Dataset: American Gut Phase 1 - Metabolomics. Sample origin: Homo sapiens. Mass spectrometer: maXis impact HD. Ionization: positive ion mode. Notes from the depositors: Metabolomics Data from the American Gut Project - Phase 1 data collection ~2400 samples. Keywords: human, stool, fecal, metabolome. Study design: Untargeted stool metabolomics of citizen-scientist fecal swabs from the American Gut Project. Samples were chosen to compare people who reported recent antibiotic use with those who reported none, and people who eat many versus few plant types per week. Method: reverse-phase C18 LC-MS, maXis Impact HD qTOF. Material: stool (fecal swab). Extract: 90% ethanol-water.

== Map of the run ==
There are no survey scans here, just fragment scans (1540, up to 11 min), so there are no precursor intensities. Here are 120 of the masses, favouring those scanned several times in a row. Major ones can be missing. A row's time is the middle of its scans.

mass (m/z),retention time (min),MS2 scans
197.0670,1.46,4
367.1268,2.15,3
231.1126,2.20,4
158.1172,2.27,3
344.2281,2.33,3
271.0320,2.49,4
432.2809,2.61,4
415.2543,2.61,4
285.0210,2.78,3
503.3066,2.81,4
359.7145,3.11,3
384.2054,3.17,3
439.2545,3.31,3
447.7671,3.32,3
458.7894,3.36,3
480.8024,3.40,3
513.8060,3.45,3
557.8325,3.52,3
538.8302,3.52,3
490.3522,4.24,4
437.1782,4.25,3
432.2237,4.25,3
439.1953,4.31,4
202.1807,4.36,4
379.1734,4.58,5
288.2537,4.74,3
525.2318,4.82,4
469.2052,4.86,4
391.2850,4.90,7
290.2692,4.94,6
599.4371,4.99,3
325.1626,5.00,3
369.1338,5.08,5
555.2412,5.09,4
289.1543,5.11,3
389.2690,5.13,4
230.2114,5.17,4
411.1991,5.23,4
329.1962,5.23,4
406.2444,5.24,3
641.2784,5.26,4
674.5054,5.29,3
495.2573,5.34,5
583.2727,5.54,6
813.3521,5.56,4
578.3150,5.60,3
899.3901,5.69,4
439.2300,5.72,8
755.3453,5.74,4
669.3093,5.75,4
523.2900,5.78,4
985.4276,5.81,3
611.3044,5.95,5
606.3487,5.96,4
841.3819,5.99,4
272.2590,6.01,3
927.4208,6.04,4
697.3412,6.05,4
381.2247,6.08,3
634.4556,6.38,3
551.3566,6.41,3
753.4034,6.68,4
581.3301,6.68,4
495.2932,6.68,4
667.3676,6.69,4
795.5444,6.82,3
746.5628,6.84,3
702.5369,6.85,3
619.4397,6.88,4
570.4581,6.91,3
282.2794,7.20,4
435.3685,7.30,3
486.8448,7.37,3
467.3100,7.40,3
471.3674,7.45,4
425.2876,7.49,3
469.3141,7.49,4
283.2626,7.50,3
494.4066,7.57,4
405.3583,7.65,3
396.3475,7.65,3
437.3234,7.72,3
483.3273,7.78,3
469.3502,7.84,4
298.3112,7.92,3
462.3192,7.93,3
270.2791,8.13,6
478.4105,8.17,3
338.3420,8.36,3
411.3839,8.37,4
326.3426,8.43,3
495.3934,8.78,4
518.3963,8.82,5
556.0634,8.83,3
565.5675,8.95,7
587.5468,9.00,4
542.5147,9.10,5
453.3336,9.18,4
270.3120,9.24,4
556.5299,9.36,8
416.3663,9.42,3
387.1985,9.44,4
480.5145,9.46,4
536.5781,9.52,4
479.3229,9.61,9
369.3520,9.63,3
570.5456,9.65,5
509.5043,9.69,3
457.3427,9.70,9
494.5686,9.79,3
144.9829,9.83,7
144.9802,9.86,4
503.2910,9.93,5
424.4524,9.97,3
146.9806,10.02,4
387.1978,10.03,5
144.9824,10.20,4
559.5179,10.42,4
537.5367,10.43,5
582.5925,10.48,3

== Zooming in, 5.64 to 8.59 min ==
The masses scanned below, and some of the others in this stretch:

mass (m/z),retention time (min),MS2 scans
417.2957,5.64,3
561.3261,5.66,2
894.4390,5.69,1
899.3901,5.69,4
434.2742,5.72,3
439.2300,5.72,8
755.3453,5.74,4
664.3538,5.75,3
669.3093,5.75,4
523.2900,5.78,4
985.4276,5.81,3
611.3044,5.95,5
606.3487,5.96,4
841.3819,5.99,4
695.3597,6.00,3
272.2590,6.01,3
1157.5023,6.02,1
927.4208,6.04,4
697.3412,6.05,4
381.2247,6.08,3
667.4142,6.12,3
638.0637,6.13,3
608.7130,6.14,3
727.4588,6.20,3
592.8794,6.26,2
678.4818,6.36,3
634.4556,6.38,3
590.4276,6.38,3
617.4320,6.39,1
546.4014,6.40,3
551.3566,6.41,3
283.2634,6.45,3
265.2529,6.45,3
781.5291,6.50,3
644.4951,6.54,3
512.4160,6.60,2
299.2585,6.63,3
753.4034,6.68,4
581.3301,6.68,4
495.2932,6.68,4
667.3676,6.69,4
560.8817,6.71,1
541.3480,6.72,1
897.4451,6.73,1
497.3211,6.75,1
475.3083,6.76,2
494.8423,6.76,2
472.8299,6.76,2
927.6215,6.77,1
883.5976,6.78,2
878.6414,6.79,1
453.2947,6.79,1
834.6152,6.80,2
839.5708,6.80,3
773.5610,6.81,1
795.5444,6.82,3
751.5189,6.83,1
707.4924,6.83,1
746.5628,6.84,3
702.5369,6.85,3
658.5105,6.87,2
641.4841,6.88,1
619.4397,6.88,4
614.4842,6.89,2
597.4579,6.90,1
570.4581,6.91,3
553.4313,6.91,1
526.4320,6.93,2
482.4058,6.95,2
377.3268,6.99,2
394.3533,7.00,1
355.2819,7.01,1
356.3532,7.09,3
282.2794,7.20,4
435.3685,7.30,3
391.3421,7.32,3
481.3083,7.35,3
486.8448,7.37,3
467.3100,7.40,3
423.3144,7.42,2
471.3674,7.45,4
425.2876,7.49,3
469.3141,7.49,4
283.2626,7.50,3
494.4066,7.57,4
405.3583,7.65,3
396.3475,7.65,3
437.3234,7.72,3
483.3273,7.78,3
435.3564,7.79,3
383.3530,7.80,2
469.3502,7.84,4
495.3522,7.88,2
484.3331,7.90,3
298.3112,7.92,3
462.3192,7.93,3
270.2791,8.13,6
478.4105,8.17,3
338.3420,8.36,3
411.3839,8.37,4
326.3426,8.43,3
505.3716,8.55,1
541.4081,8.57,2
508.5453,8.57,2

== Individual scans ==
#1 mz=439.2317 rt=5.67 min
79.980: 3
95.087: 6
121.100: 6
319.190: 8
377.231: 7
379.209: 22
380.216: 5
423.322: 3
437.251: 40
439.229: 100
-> Ion formula probably C21H36NaO8+. A better scan would help confirm this.

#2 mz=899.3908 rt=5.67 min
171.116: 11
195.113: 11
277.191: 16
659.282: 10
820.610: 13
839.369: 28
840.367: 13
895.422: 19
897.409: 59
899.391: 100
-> Ion formula probably C41H64NaO20+. A better scan would help confirm this.

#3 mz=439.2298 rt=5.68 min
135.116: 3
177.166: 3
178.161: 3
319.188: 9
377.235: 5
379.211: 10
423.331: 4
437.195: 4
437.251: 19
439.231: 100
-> Ion formula probably C21H36NaO8+. A better scan would help confirm this.

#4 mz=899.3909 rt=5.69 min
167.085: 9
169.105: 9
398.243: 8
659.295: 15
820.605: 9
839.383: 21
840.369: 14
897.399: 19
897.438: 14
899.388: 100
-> Ion formula probably C41H64NaO20+. A better scan would help confirm this.

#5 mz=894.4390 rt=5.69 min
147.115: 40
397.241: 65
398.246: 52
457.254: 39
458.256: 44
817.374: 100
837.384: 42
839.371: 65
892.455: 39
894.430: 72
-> Ion formula probably C41H68NO20+. This ion alone may not settle the call.

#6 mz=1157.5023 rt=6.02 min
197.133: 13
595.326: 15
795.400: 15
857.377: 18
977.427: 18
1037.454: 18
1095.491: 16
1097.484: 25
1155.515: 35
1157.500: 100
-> Neutral losses: C2H4O2 to 1097.484. No confident formula. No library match.

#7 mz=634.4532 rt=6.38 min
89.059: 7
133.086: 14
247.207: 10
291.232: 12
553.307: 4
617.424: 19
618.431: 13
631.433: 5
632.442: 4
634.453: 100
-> Nonoxynol-9, CCCCCCCCCc1ccc(OCCOCCOCCOCCOCCOCCOCCOCCOCCO)cc1 or a close isomer (C33H60O10, [M+NH4]+). Confidence 0.92.
Peak assignments:
- 634.453 precursor
- 617.424 C33H61O10+ (NH3 lost)
- 291.232 C19H31O2+
- 133.086 C6H13O3+
- 89.059 C4H9O2+
Ranked candidates for C33H60O10 [M+NH4]+:
- Nonoxynol-9, CCCCCCCCCc1ccc(OCCOCCOCCOCCOCCOCCOCCOCCOCCO)cc1: 0.37
- CCC(C)CC(C)(CC)c1ccc(OCCOCCOCCOCCOCCOCCOCCOCCOCCO)cc1: 0.06
- CCCCCCC(C)(C)c1ccc(OCCOCCOCCOCCOCCOCCOCCOCCOCCO)cc1: 0.05
- other: 0.52

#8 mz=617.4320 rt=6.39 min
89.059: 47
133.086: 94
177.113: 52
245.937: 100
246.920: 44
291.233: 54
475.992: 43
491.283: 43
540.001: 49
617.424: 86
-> Elutes with scan 7, and the two masses fit one molecule, C33H60O10, as [M+NH4]+ there and [M+H]+ here. Going by this scan only: Low-mass fragments fit 133.086 C6H13O3+, 89.059 C4H9O2+. No confident formula. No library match.

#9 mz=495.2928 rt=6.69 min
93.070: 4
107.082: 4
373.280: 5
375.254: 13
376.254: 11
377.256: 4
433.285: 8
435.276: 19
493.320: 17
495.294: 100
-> Ion formula probably C25H44NaO8+.

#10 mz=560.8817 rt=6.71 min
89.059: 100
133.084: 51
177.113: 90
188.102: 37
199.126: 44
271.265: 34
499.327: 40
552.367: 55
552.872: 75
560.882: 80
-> Low-mass fragments fit 89.059 C4H9O2+. No confident formula. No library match.

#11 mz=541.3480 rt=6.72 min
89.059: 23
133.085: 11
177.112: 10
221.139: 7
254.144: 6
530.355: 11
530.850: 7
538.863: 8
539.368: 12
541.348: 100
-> Low-mass fragments fit 89.059 C4H9O2+. No confident formula. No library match.

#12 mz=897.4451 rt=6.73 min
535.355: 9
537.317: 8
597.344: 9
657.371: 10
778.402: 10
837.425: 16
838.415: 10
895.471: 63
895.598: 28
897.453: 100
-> Neutral losses: C2H4O2 to 837.425. No confident formula. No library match.

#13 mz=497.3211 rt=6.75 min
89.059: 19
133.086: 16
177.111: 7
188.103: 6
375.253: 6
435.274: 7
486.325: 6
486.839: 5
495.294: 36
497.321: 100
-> Low-mass fragments fit 133.086 C6H13O3+, 89.059 C4H9O2+. No confident formula. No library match.

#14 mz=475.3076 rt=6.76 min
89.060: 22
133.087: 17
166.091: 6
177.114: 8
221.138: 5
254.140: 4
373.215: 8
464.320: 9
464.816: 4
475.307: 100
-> Ion formula probably C28H43O6+. A better scan would help confirm this.

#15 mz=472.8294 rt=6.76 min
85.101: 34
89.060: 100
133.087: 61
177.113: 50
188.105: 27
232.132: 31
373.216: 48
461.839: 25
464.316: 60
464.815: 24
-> Low-mass fragments fit 89.060 C4H9O2+, 85.101 C6H13+. No confident formula. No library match.

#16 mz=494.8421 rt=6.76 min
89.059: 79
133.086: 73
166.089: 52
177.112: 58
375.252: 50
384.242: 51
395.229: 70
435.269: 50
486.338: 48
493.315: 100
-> Low-mass fragments fit 133.086 C6H13O3+, 89.059 C4H9O2+. No confident formula. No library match.

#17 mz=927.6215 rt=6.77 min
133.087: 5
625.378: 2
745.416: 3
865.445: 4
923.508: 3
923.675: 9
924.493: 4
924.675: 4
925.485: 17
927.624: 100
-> Low-mass fragments fit 133.087 C6H13O3+. No confident formula. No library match.

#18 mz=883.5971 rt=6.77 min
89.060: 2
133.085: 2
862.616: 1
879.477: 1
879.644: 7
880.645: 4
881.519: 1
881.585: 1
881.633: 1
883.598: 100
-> Ion formula probably C43H88NaO16+. This ion alone may not settle the call.

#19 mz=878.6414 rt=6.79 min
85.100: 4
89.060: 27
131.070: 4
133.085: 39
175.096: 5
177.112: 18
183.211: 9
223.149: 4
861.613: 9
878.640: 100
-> Ion C43H92NO16+, likely [M+NH4]+ of C43H88O16; structure open. Confidence 0.75. Class: Organooxygen compounds.
Peak assignments:
- 878.640 precursor
- 861.613 C43H89O16+ (NH3 lost)
- 223.149 C17H19+
- 183.211 C13H27+
- 177.112 C8H17O4+
- 175.096 C8H15O4+
- 133.085 C6H13O3+
- 131.070 C6H11O3+
- 89.060 C4H9O2+
- 85.100 C6H13+
Ranked candidates for C43H88O16 [M+NH4]+:
- CCCCCCCCCCCCCOCCOCCOCCOCCOCCOCCOCCOCCOCCOCCOCCOCCOCCOCCOCCO: 0.48
- CC(C)CCCCCCCCCCOCCOCCOCCOCCOCCOCCOCCOCCOCCOCCOCCOCCOCCOCCOCCO: 0.04
- other: 0.48

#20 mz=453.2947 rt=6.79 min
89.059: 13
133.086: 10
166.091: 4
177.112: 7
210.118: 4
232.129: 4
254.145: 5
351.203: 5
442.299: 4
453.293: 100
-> Low-mass fragments fit 133.086 C6H13O3+, 89.059 C4H9O2+. No confident formula. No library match.

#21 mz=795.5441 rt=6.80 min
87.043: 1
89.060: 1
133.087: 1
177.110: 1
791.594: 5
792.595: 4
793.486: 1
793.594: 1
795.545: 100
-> The ion is C39H80NaO14+. This ion alone may not settle the call.

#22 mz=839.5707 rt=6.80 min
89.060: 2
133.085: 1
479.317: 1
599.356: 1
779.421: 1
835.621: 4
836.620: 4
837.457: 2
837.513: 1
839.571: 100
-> Ion formula probably C41H84NaO15+. This ion alone may not settle the call.

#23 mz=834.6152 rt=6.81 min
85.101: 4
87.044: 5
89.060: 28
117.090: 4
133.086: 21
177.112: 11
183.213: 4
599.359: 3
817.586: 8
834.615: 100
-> [M+NH4]+ of C41H84O15; a weak lead is CCCCCCCCCCCCCOCCOCCOCCOCCOCCOCCOCCOCCOCCOCCOCCOCCOCCOCCO or something close to it. Confidence 0.50. Class: Organooxygen compounds.
Peak assignments:
- 834.615 precursor
- 817.586 C41H85O15+ (NH3 lost)
- 177.112 C8H17O4+
- 133.086 C6H13O3+
- 117.090 C6H13O2+
- 89.060 C4H9O2+
- 87.044 C4H7O2+
- 85.101 C6H13+
Ranked candidates for C41H84O15 [M+NH4]+:
- CCCCCCCCCCCCCOCCOCCOCCOCCOCCOCCOCCOCCOCCOCCOCCOCCOCCOCCO: 0.37
- CC(C)CCCCCCCCCCOCCOCCOCCOCCOCCOCCOCCOCCOCCOCCOCCOCCOCCOCCO: 0.05
- other: 0.58

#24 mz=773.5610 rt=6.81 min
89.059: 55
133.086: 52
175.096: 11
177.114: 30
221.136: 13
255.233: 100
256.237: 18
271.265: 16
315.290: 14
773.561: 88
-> Ion C39H81O14+, likely [M+H]+ of C39H80O14; structure open. Confidence 0.73.
Peak assignments:
- 773.561 precursor
- 315.290 C19H39O3+
- 255.233 C16H31O2+
- 175.096 C8H15O4+
- 133.086 C6H13O3+
- 89.059 C4H9O2+
Ranked candidates for C39H80O14 [M+H]+:
- CCCCCCCCCCCCCOCCOCCOCCOCCOCCOCCOCCOCCOCCOCCOCCOCCOCCO: 0.38
- other: 0.62

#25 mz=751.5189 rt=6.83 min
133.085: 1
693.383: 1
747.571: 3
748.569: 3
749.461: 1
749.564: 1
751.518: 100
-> The ion is C37H76NaO13+. This ion alone may not settle the call.

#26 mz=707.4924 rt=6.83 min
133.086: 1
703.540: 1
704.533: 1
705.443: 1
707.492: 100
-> Ion formula probably C35H72NaO12+. This ion alone may not settle the call.

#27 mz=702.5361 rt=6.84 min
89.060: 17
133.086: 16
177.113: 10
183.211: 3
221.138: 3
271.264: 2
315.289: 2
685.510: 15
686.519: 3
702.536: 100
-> [M+NH4]+ of C35H72O12; a weak lead is CCCCCCCCCCCCCOCCOCCOCCOCCOCCOCCOCCOCCOCCOCCOCCO or something close to it. Confidence 0.51. Class: Organooxygen compounds.
Peak assignments:
- 702.536 precursor
- 685.510 C35H73O12+ (NH3 lost)
- 315.289 C19H39O3+
- 271.264 C17H35O2+
- 221.138 C10H21O5+
- 183.211 C13H27+
- 133.086 C6H13O3+
- 89.060 C4H9O2+
Ranked candidates for C35H72O12 [M+NH4]+:
- CCCCCCCCCCCCCOCCOCCOCCOCCOCCOCCOCCOCCOCCOCCOCCO: 0.41
- CC(C)CCCCCCCCCCOCCOCCOCCOCCOCCOCCOCCOCCOCCOCCOCCO: 0.07
- other: 0.52

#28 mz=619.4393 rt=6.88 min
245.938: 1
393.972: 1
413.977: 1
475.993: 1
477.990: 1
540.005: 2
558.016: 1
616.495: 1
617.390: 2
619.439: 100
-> Ion formula probably C31H64NaO10+. This ion alone may not settle the call.

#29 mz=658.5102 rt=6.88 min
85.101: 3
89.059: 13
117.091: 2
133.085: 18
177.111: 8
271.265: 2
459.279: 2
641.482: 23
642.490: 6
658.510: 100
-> [M+NH4]+ of C33H68O11; a weak lead is C13-Alcohol-10-ethoxylate, CCCCCCCCCCCCCOCCOCCOCCOCCOCCOCCOCCOCCOCCOCCO or something close to it. Confidence 0.52. Class: Organooxygen compounds.
Peak assignments:
- 658.510 precursor
- 641.482 C33H69O11+ (NH3 lost)
- 459.279 C20H43O11+
- 177.111 C8H17O4+
- 133.085 C6H13O3+
- 117.091 C6H13O2+
- 89.059 C4H9O2+
- 85.101 C6H13+
Ranked candidates for C33H68O11 [M+NH4]+:
- C13-Alcohol-10-ethoxylate, CCCCCCCCCCCCCOCCOCCOCCOCCOCCOCCOCCOCCOCCOCCO: 0.40
- CC(C)CCCCCCCCCCOCCOCCOCCOCCOCCOCCOCCOCCOCCOCCO: 0.07
- other: 0.53

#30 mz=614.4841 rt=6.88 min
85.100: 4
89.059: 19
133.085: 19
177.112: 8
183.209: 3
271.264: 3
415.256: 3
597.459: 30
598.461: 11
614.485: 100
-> [M+NH4]+ of C31H64O10; a weak lead is CCCCCCCCCCCCCOCCOCCOCCOCCOCCOCCOCCOCCOCCO or something close to it. Confidence 0.51. Class: Organooxygen compounds.
Peak assignments:
- 614.485 precursor
- 597.459 C31H65O10+ (NH3 lost)
- 271.264 C17H35O2+
- 177.112 C8H17O4+
- 133.085 C6H13O3+
- 89.059 C4H9O2+
- 85.100 C6H13+
Ranked candidates for C31H64O10 [M+NH4]+:
- CCCCCCCCCCCCCOCCOCCOCCOCCOCCOCCOCCOCCOCCO: 0.37
- CC(C)CCCCCCCCCCOCCOCCOCCOCCOCCOCCOCCOCCOCCO: 0.06
- CCCCCCCCCCC(C)COCCOCCOCCOCCOCCOCCOCCOCCOCCO: 0.04
- other: 0.53

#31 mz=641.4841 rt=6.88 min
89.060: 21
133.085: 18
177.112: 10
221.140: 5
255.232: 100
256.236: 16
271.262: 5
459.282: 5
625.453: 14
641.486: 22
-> Comes out with scan 29, and the two masses fit one molecule, C33H68O11, as [M+NH4]+ there and [M+H]+ here. That would make the ion C33H69O11+.
Peak assignments:
- 641.486 precursor
- 625.453 C32H65O11+ (CH4 lost)
- 459.282 C20H43O11+
- 271.262 C17H35O2+
- 255.232 C16H31O2+
- 177.112 C8H17O4+
- 133.085 C6H13O3+
- 89.060 C4H9O2+
Ranked candidates for C33H68O11 [M+H]+:
- C13-Alcohol-10-ethoxylate, CCCCCCCCCCCCCOCCOCCOCCOCCOCCOCCOCCOCCOCCOCCO: 0.46
- other: 0.54

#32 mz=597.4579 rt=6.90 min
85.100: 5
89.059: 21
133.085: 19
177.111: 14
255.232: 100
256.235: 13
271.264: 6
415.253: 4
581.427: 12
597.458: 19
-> Elutes with scan 30, and together they fit one molecule, C31H64O10, as [M+NH4]+ there and [M+H]+ here. The ion is then C31H65O10+.
Peak assignments:
- 597.458 precursor
- 581.427 C30H61O10+ (CH4 lost)
- 271.264 C17H35O2+
- 255.232 C16H31O2+
- 177.111 C8H17O4+
- 133.085 C6H13O3+
- 89.059 C4H9O2+
- 85.100 C6H13+
Ranked candidates for C31H64O10 [M+H]+:
- CCCCCCCCCCCCCOCCOCCOCCOCCOCCOCCOCCOCCOCCO: 0.10
- COCCCCCCC(OC)C(CCCCCCCCOCCOCCOCCOCCOCCOCCO)OC: 0.04
- other: 0.86

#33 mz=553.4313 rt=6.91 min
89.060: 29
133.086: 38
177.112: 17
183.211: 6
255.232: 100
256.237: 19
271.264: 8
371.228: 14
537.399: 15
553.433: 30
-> Ion C29H61O9+, likely [M+H]+ of C29H60O9; structure open. Confidence 0.75. Class: Organooxygen compounds.
Peak assignments:
- 553.433 precursor
- 537.399 C28H57O9+ (CH4 lost)
- 371.228 C16H35O9+
- 271.264 C17H35O2+
- 255.232 C16H31O2+
- 183.211 C13H27+
- 177.112 C8H17O4+
- 133.086 C6H13O3+
- 89.060 C4H9O2+
Ranked candidates for C29H60O9 [M+H]+:
- CCCCCCCCCCCCCOCCOCCOCCOCCOCCOCCOCCOCCO: 0.42
- other: 0.58

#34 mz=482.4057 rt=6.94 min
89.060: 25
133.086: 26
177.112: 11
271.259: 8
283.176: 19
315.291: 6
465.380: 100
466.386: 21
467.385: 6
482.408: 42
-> Ion C25H56NO7+, likely [M+NH4]+ of C25H52O7; structure open. Confidence 0.90. Class: Organooxygen compounds.
Peak assignments:
- 482.408 precursor
- 465.380 C25H53O7+ (NH3 lost)
- 283.176 C12H27O7+
Ranked candidates for C25H52O7 [M+NH4]+:
- CCCCCCCCCCCCCOCCOCCOCCOCCOCCOCCO: 0.33
- CC(C)CCCCCCCCCCOCCOCCOCCOCCOCCOCCO: 0.15
- other: 0.52

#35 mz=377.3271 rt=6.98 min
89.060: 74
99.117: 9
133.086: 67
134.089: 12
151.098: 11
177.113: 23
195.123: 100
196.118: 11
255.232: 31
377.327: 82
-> Ion C21H45O5+, likely [M+H]+ of C21H44O5; structure open. A better scan would help confirm this. Confidence 0.70.
Peak assignments:
- 377.327 precursor
- 195.123 C8H19O5+
- 99.117 C7H15+
Ranked candidates for C21H44O5 [M+H]+:
- 2-[2-[2-(2-tridecoxyethoxy)ethoxy]ethoxy]ethanol, CCCCCCCCCCCCCOCCOCCOCCOCCO: 0.24
- other: 0.76

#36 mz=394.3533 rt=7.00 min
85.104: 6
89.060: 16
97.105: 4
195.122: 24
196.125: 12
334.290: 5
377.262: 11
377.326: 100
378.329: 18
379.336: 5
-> Appears at about the same time as scan 35, and the two masses fit one molecule, C21H44O5, as [M+H]+ there and [M+NH4]+ here. So this ion is probably C21H48NO5+.
Peak assignments:
- 377.326 C21H45O5+ (NH3 lost)
- 195.122 C8H19O5+

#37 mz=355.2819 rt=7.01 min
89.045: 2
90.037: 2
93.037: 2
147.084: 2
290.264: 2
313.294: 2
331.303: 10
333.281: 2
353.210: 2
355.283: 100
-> Ion formula probably C21H39O4+. A better scan would help confirm this.

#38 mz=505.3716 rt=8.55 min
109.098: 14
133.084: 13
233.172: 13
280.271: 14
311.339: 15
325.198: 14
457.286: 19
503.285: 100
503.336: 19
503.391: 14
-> No confident formula. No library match.

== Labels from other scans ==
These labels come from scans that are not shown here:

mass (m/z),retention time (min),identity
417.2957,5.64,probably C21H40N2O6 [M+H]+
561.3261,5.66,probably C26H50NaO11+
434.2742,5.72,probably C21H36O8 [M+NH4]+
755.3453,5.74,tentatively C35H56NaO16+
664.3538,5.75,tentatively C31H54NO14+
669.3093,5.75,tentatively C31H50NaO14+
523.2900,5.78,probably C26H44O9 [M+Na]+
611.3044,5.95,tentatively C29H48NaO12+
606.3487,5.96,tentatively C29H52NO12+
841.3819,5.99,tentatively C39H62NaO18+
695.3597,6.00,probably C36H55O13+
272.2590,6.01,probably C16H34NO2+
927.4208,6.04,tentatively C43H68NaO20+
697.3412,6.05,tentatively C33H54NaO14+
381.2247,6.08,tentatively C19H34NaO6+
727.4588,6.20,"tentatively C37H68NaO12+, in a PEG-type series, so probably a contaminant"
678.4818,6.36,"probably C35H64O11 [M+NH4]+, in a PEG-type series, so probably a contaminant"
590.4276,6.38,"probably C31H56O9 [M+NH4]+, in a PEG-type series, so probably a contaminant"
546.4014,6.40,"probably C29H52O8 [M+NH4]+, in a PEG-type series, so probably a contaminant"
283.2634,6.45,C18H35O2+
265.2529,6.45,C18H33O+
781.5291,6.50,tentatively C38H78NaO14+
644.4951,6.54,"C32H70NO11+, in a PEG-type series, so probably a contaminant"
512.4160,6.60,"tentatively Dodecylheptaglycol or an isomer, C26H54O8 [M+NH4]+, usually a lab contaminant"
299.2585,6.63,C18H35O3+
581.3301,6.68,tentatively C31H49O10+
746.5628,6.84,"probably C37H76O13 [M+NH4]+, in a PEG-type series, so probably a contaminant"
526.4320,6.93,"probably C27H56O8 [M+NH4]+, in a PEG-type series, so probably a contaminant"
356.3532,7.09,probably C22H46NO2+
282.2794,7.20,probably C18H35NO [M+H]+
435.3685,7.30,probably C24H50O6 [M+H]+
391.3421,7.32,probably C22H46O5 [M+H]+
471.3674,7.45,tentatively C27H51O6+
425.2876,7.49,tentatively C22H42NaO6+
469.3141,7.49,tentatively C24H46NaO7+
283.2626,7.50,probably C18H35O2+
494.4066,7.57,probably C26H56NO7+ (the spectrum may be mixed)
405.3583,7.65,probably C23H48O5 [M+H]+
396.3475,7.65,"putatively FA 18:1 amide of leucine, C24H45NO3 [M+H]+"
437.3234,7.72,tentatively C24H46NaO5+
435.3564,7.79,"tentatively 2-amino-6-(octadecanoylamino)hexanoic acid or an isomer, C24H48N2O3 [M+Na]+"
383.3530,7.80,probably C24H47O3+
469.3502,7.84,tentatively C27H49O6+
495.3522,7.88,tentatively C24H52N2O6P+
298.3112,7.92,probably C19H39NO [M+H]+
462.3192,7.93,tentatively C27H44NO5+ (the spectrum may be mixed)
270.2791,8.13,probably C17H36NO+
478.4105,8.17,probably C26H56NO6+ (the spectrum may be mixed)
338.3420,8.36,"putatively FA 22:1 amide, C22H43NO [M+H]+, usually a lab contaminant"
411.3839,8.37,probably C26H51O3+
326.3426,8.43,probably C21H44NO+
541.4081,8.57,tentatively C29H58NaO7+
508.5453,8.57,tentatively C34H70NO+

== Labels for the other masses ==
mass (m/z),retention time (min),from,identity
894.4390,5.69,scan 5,tentatively C41H68NO20+
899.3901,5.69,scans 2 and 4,tentatively C41H64NaO20+
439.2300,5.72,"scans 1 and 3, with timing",probably [M+Na]+ of the molecule that gives 434.2742 (C21H36O8)
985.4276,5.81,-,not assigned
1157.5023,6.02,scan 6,not assigned
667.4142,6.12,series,"probably a PEG-type polymer or detergent, one of a series 44.026 Da apart in neutral mass"
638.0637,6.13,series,"probably a PEG-type polymer or detergent, one of a series 44.026 Da apart in neutral mass"
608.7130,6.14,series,"probably a PEG-type polymer or detergent, one of a series 44.026 Da apart in neutral mass"
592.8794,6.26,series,"probably a PEG-type polymer or detergent, one of a series 44.026 Da apart in neutral mass"
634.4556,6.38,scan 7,"Nonoxynol-9 or an isomer, C33H60O10 [M+NH4]+, usually a lab contaminant"
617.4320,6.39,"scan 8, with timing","probably [M+H]+ of the molecule that gives 634.4556 (Nonoxynol-9 or an isomer), usually a lab contaminant"
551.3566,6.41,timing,"probably [M+Na]+ of the molecule that gives 546.4014 (C29H52O8), in a PEG-type series, so probably a contaminant"
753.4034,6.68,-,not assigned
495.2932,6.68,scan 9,tentatively C25H44NaO8+
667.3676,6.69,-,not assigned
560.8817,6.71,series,"probably a PEG-type polymer or detergent, one of a series 44.026 Da apart in neutral mass"
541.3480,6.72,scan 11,not assigned
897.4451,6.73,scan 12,not assigned
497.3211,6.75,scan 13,not assigned
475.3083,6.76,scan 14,tentatively C28H43O6+
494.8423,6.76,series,"probably a PEG-type polymer or detergent, one of a series 44.026 Da apart in neutral mass"
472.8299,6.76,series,"probably a PEG-type polymer or detergent, one of a series 44.026 Da apart in neutral mass"
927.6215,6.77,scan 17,not assigned
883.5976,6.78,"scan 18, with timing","probably [M+Na]+ of the molecule that gives 878.6414 (C43H88O16), in a PEG-type series, so probably a contaminant"
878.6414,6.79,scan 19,"probably C43H88O16 [M+NH4]+, in a PEG-type series, so probably a contaminant"
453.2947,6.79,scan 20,not assigned
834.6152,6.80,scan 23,"tentatively CCCCCCCCCCCCCOCCOCCOCCOCCOCCOCCOCCOCCOCCOCCOCCOCCOCCOCCO or an isomer, C41H84O15 [M+NH4]+, usually a lab contaminant"
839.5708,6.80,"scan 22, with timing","probably [M+Na]+ of the molecule that gives 834.6152 (C41H84O15), usually a lab contaminant"
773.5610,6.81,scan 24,probably C39H80O14 [M+H]+
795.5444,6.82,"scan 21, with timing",probably [M+Na]+ of the molecule that gives 773.5610 (C39H80O14)
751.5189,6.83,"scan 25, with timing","probably [M+Na]+ of the molecule that gives 746.5628 (C37H76O13), in a PEG-type series, so probably a contaminant"
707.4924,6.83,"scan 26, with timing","probably [M+Na]+ of the molecule that gives 702.5369 (C35H72O12), usually a lab contaminant"
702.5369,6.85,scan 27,"tentatively CCCCCCCCCCCCCOCCOCCOCCOCCOCCOCCOCCOCCOCCOCCOCCO or an isomer, C35H72O12 [M+NH4]+, usually a lab contaminant"
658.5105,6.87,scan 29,"tentatively C13-Alcohol-10-ethoxylate or an isomer, C33H68O11 [M+NH4]+, usually a lab contaminant"
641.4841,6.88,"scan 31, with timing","probably [M+H]+ of the molecule that gives 658.5105 (tentatively C13-Alcohol-10-ethoxylate or an isomer), usually a lab contaminant"
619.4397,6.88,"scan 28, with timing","probably [M+Na]+ of the molecule that gives 614.4842 (tentatively CCCCCCCCCCCCCOCCOCCOCCOCCOCCOCCOCCOCCOCCO or an isomer), usually a lab contaminant"
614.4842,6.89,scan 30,"tentatively CCCCCCCCCCCCCOCCOCCOCCOCCOCCOCCOCCOCCOCCO or an isomer, C31H64O10 [M+NH4]+, usually a lab contaminant"
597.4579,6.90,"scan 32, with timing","probably [M+H]+ of the molecule that gives 614.4842 (tentatively CCCCCCCCCCCCCOCCOCCOCCOCCOCCOCCOCCOCCOCCO or an isomer), usually a lab contaminant"
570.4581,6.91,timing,"probably [M+NH4]+ of the molecule that gives 553.4313 (C29H60O9), in a PEG-type series, so probably a contaminant"
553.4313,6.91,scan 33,"probably C29H60O9 [M+H]+, in a PEG-type series, so probably a contaminant"
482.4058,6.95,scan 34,"probably C25H52O7 [M+NH4]+, in a PEG-type series, so probably a contaminant"
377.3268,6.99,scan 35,"probably C21H44O5 [M+H]+, in a PEG-type series, so probably a contaminant"
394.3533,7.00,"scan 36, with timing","probably [M+NH4]+ of the molecule that gives 377.3268 (C21H44O5), in a PEG-type series, so probably a contaminant"
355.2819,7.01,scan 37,tentatively C21H39O4+
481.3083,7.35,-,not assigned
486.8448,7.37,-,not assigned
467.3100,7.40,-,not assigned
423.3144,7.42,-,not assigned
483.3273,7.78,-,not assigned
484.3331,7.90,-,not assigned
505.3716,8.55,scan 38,not assigned

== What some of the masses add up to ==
- At 5.72 min, 2 masses probably come from one molecule, C21H36O8: 434.2742 [M+NH4]+ and 439.2300 [M+Na]+.
- At 6.38 min, 2 masses probably come from one molecule, Nonoxynol-9 or an isomer (C33H60O10), usually a lab contaminant: 634.4556 [M+NH4]+ and 617.4320 [M+H]+.
- At 6.40 min, 2 masses probably come from one molecule, C29H52O8, in a PEG-type series, so probably a contaminant: 546.4014 [M+NH4]+ and 551.3566 [M+Na]+.
- At 6.79 min, 2 masses probably come from one molecule, C43H88O16, in a PEG-type series, so probably a contaminant: 878.6414 [M+NH4]+ and 883.5976 [M+Na]+.
- At 6.80 min, 2 masses probably come from one molecule, tentatively CCCCCCCCCCCCCOCCOCCOCCOCCOCCOCCOCCOCCOCCOCCOCCOCCOCCOCCO or an isomer (C41H84O15), usually a lab contaminant: 834.6152 [M+NH4]+ and 839.5708 [M+Na]+.
- At 6.81 min, 2 masses probably come from one molecule, C39H80O14: 773.5610 [M+H]+ and 795.5444 [M+Na]+.
- At 6.84 min, 2 masses probably come from one molecule, C37H76O13, in a PEG-type series, so probably a contaminant: 746.5628 [M+NH4]+ and 751.5189 [M+Na]+.
- At 6.85 min, 2 masses probably come from one molecule, tentatively CCCCCCCCCCCCCOCCOCCOCCOCCOCCOCCOCCOCCOCCOCCOCCO or an isomer (C35H72O12), usually a lab contaminant: 702.5369 [M+NH4]+ and 707.4924 [M+Na]+.
- At 6.87 min, 2 masses probably come from one molecule, tentatively C13-Alcohol-10-ethoxylate or an isomer (C33H68O11), usually a lab contaminant: 658.5105 [M+NH4]+ and 641.4841 [M+H]+.
- At 6.89 min, 3 masses probably come from one molecule, tentatively CCCCCCCCCCCCCOCCOCCOCCOCCOCCOCCOCCOCCOCCO or an isomer (C31H64O10), usually a lab contaminant: 614.4842 [M+NH4]+, 597.4579 [M+H]+ and 619.4397 [M+Na]+.
- At 6.91 min, 2 masses probably come from one molecule, C29H60O9, in a PEG-type series, so probably a contaminant: 553.4313 [M+H]+ and 570.4581 [M+NH4]+.
- At 6.99 min, 2 masses probably come from one molecule, C21H44O5, in a PEG-type series, so probably a contaminant: 377.3268 [M+H]+ and 394.3533 [M+NH4]+.